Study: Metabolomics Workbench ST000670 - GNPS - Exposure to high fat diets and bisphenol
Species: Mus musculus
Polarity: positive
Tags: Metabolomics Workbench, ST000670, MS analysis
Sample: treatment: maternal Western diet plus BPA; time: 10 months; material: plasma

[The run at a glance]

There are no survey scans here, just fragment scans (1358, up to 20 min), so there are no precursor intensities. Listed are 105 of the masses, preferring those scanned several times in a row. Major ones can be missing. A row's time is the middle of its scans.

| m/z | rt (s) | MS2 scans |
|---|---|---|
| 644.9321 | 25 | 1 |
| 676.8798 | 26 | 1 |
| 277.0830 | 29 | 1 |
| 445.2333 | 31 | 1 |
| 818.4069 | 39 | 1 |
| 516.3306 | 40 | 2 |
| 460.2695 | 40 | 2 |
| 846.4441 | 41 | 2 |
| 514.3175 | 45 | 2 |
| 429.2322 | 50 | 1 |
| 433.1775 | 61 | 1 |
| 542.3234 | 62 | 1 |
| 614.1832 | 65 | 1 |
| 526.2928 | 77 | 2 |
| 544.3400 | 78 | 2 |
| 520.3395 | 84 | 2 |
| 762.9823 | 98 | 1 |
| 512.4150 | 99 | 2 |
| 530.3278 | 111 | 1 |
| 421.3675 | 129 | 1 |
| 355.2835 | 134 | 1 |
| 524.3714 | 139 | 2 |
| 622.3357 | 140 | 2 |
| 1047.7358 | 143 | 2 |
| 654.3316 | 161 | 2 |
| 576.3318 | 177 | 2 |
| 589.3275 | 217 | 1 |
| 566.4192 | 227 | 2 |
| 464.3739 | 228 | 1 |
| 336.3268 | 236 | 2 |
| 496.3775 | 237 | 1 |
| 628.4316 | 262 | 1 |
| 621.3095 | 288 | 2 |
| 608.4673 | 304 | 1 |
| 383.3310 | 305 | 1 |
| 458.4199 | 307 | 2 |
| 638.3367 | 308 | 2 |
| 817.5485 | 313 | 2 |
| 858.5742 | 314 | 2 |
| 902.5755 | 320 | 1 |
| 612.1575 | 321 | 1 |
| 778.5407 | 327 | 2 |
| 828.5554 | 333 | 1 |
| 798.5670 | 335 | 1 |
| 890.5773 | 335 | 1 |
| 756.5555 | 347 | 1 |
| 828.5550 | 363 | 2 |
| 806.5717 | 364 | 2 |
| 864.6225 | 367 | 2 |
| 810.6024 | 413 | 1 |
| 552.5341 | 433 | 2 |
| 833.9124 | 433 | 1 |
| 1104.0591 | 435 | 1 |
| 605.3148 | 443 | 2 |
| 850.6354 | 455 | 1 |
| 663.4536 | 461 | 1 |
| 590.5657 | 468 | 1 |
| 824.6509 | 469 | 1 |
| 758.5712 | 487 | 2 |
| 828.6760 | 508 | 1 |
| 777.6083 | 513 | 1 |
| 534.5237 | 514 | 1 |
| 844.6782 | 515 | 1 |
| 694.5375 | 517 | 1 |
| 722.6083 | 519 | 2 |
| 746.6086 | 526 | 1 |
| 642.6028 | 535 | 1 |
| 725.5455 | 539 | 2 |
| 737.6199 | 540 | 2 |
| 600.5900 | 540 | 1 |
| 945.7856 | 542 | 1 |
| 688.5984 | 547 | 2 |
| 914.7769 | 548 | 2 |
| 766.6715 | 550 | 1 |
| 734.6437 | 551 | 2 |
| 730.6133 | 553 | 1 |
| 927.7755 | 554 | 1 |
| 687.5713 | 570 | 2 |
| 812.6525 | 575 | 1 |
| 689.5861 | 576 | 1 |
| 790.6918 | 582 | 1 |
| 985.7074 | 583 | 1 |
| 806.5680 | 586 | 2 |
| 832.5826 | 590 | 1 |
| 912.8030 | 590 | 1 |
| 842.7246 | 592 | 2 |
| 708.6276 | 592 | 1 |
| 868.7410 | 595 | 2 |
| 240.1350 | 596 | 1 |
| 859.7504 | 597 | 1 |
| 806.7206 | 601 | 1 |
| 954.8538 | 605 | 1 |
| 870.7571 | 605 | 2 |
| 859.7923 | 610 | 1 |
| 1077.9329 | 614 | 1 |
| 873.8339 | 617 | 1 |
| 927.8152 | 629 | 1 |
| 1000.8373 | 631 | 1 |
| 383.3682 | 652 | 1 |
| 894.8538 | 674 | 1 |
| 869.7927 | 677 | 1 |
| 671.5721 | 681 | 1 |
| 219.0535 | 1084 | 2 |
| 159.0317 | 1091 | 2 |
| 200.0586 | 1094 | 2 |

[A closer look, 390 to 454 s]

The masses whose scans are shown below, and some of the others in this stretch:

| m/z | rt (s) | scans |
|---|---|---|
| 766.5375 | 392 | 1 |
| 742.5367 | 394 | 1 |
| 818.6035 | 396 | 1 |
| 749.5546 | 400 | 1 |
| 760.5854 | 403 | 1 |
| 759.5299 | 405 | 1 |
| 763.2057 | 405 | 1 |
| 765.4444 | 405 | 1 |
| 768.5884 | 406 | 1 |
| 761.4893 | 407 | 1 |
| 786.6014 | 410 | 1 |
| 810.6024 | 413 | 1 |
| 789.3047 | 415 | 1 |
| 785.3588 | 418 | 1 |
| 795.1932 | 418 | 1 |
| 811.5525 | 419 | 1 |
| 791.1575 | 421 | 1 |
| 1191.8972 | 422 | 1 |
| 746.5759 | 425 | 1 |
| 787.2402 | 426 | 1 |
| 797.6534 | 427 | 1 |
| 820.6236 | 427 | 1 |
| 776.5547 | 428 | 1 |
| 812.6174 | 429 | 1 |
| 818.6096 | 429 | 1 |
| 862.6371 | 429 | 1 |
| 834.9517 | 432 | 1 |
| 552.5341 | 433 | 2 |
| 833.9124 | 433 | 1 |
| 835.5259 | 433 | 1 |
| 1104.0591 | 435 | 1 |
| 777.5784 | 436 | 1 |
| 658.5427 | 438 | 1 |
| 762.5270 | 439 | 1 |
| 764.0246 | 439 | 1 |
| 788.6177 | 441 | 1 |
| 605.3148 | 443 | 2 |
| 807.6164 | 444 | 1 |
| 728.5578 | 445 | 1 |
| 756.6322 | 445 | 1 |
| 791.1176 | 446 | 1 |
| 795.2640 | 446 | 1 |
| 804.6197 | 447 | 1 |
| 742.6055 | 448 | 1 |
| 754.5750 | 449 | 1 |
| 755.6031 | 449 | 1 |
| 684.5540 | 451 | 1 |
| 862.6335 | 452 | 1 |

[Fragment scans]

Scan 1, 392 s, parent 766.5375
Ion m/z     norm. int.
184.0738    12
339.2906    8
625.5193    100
Composition C43H77NO8P+; not identified further. Likely class: Glycerophospholipids.
Peaks:
184.0738: C5H15NO4P+
339.2906: C21H39O3+
625.5193: C41H69O4+

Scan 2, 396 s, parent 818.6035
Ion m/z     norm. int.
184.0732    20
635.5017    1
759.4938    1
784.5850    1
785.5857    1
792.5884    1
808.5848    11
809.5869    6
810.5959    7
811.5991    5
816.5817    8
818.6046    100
Level 3: PC O-40:7 | C48H84NO7P | [M+H]+.
Peaks:
184.0732: C5H15NO4P+
792.5884: C46H83NO7P+
818.6046: precursor

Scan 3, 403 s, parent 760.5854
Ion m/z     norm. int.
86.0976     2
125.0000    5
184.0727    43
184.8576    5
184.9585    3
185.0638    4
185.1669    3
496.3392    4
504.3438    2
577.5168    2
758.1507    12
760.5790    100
Lipid: PC 34:1 (C42H82NO8P, [M+H]+).
Peaks:
86.0976: C5H12N+
125.0000: C2H6O4P+
184.0727: C5H15NO4P+
496.3392: C24H51NO7P+
504.3438: C26H51NO6P+
760.5790: precursor

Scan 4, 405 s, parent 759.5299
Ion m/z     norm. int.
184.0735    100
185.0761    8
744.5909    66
Probably PC 32:4;O, C40H72NO9P, as [M+NH4]+.
Peaks:
184.0735: C5H15NO4P+

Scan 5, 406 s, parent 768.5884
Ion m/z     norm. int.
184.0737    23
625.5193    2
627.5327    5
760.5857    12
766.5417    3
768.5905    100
[M+H]+ of PC O-36:4, C44H82NO7P (rule-based lipid annotation).
Peaks:
184.0737: C5H15NO4P+
768.5905: precursor

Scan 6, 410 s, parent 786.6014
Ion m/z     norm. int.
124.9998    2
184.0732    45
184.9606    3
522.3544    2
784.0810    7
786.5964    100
PC 36:2, C44H84NO8P, [M+H]+; phosphatidylcholine by its class-specific fragments.
Peaks:
124.9998: C2H6O4P+
184.0732: C5H15NO4P+
522.3544: C26H53NO7P+
786.5964: precursor

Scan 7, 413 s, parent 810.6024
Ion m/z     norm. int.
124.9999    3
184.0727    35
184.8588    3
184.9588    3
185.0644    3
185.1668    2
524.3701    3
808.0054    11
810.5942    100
PC 38:4, C46H84NO8P, [M+H]+; phosphatidylcholine by its class-specific fragments.
Peaks:
124.9999: C2H6O4P+
184.0727: C5H15NO4P+
524.3701: C26H55NO7P+
810.5942: precursor

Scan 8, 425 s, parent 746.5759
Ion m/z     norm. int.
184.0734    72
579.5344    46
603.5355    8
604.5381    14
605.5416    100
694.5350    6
Ion formula probably C41H81NO8P+.
Peaks:
184.0734: C5H15NO4P+
579.5344: C37H71O4+
603.5355: C39H71O4+
604.5381: C35H75NO4P+
694.5350: C37H77NO8P+

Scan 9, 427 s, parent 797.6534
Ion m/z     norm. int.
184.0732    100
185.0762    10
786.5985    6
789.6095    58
Composition C46H90N2O6P+; not identified further. Likely class: Sphingolipids.
Peaks:
184.0732: C5H15NO4P+

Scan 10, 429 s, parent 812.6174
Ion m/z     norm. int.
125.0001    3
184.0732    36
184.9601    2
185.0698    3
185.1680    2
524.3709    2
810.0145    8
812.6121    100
Lipid: PC 38:3 (C46H86NO8P, [M+H]+).
Peaks:
125.0001: C2H6O4P+
184.0732: C5H15NO4P+
524.3709: C26H55NO7P+
812.6121: precursor

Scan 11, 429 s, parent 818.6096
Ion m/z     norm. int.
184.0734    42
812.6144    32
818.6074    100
Level 3: PC O-40:7 | C48H84NO7P | [M+H]+. Only the total of carbons and double bonds is known.
Peaks:
184.0734: C5H15NO4P+
818.6074: precursor

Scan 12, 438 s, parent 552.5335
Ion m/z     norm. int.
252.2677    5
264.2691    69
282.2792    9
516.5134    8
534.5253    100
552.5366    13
ceramide; Cer 18:1;O2/17:0; C35H69NO3; [M+H]+.
Peaks:
252.2677: C17H34N+
264.2691: C18H34N+
282.2792: C18H36NO+
516.5134: C35H66NO+
534.5253: C35H68NO2+
552.5366: precursor

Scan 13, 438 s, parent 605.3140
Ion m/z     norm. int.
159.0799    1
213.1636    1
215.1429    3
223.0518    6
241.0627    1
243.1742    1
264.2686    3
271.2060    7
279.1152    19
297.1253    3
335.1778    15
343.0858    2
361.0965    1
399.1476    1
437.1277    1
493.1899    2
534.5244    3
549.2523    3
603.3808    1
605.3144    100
Tentative: Bis (2,4-di-tert-butylphenyl) pentaerythritol diphosphite (C33H50O6P2, [M+H]+), CC(C)(C)c1ccc(OP2OCC3(CO2)COP(Oc2ccc(C(C)(C)C)cc2C(C)(C)C)OC3)c(C(C)(C)C)c1, or a close isomer.
Peaks:
159.0799: C11H11O+
213.1636: C16H21+
215.1429: C15H19O+
243.1742: C17H23O+
271.2060: C19H27O+
605.3144: precursor

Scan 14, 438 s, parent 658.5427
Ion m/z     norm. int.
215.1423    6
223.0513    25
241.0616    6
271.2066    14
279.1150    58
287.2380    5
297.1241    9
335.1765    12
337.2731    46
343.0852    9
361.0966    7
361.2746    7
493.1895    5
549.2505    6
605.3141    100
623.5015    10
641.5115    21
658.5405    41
Level 3: DG 18:2_20:4 | C41H68O5 | [M+NH4]+.
Peaks:
215.1423: C15H19O+
271.2066: C19H27O+
287.2380: C20H31O+
337.2731: C21H37O3+
361.2746: C23H37O3+
623.5015: C41H67O4+
641.5115: C41H69O5+
658.5405: precursor

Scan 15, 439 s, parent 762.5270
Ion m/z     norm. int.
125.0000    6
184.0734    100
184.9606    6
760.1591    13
Composition C40H77NO10P+; not identified further.
Peaks:
125.0000: C2H6O4P+
184.0734: C5H15NO4P+

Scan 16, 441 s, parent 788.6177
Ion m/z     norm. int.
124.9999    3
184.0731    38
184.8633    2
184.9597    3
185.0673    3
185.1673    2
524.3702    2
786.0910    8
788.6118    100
[M+H]+ of PC 36:1, C44H86NO8P (rule-based lipid annotation).
Peaks:
124.9999: C2H6O4P+
184.0731: C5H15NO4P+
524.3702: C26H55NO7P+
788.6118: precursor

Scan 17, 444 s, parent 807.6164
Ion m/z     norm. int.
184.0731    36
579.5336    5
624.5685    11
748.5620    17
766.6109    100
A weak lead: PS O-37:1, C43H84NO9P, [M+NH4]+. A better scan would help confirm this.
Peaks:
184.0731: C5H15NO4P+

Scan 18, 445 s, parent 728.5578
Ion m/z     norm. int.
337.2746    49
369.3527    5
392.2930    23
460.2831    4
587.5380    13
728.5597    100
Composition C41H79NO7P+; not identified further.
Peaks:
337.2746: C21H37O3+
369.3527: C27H45+
460.2831: C23H43NO6P+
587.5380: C39H71O3+
728.5597: precursor

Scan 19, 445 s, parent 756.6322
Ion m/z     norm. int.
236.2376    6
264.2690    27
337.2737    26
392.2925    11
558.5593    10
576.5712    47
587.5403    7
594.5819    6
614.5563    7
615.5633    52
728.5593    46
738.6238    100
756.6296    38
[M+H]+ of HexCer 38:1;O2, C44H85NO8.
Peaks:
236.2376: C16H30N+
264.2690: C18H34N+
337.2737: C21H37O3+
558.5593: C38H72NO+
576.5712: C38H74NO2+
594.5819: C38H76NO3+
738.6238: C44H84NO7+
756.6296: precursor

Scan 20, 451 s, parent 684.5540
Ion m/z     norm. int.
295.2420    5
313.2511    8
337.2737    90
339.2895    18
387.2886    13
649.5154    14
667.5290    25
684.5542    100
diacylglycerol; DG 18:2_22:5; C43H70O5; [M+NH4]+.
Peaks:
295.2420: C22H31+
313.2511: C22H33O+
337.2737: C21H37O3+
339.2895: C21H39O3+
387.2886: C25H39O3+
649.5154: C43H69O4+
667.5290: C43H71O5+
684.5542: precursor

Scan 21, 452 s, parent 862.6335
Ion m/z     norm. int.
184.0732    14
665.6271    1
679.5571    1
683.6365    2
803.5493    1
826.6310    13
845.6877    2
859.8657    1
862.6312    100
PC 42:6, C50H88NO8P, [M+H]+; phosphatidylcholine by its class-specific fragments.
Peaks:
184.0732: C5H15NO4P+
665.6271: C46H81O2+
683.6365: C46H83O3+
862.6312: precursor

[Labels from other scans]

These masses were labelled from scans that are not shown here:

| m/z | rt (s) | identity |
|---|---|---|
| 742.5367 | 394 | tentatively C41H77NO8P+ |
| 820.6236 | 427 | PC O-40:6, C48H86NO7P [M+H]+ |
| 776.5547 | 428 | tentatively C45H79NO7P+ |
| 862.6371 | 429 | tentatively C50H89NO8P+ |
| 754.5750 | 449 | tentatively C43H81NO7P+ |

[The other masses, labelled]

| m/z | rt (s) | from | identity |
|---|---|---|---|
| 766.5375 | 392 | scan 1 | C43H77NO8P+ |
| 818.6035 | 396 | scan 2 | PC O-40:7, C48H84NO7P [M+H]+ |
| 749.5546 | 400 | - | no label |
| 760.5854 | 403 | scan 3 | PC 34:1, C42H82NO8P [M+H]+ |
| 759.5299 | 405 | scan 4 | likely PC 32:4;O, C40H72NO9P [M+NH4]+ |
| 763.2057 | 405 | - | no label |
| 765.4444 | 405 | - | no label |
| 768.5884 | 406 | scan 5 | PC O-36:4, C44H82NO7P [M+H]+ |
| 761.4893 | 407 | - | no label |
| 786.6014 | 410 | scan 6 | PC 36:2, C44H84NO8P [M+H]+ |
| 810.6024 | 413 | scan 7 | PC 38:4, C46H84NO8P [M+H]+ |
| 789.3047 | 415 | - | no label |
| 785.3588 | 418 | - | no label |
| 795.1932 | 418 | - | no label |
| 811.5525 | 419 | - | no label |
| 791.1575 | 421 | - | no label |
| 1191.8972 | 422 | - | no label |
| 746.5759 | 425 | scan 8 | tentatively C41H81NO8P+ |
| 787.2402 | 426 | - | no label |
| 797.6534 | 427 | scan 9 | C46H90N2O6P+ |
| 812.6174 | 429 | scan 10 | PC 38:3, C46H86NO8P [M+H]+ |
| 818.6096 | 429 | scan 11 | PC O-40:7, C48H84NO7P [M+H]+ |
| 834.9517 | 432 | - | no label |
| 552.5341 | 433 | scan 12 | Cer 18:1;O2/17:0, C35H69NO3 [M+H]+ |
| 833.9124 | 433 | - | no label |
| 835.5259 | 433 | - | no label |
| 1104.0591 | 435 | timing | probably [2M+H]+ of the molecule that gives 552.5341 (Cer 18:1;O2/17:0) |
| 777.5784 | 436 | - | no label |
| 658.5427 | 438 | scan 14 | DG 18:2_20:4, C41H68O5 [M+NH4]+ |
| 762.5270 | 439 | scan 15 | C40H77NO10P+ |
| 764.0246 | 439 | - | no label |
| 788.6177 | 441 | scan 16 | PC 36:1, C44H86NO8P [M+H]+ |
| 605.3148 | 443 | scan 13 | tentatively Bis (2,4-di-tert-butylphenyl) pentaerythritol diphosphite or an isomer, C33H50O6P2 [M+H]+, usually a lab contaminant |
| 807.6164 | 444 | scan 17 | tentatively PS O-37:1, C43H84NO9P [M+NH4]+ |
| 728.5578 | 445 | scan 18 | C41H79NO7P+ |
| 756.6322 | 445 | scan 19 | HexCer 38:1;O2, C44H85NO8 [M+H]+ |
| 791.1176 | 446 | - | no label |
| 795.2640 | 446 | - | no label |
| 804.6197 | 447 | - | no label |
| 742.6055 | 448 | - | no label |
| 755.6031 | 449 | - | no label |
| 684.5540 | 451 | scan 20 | DG 18:2_22:5, C43H70O5 [M+NH4]+ |
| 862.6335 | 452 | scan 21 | PC 42:6, C50H88NO8P [M+H]+ |

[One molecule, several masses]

- At 433 s, 2 masses probably come from one molecule, Cer 18:1;O2/17:0 (C35H69NO3): 552.5341 [M+H]+ and 1104.0591 [2M+H]+.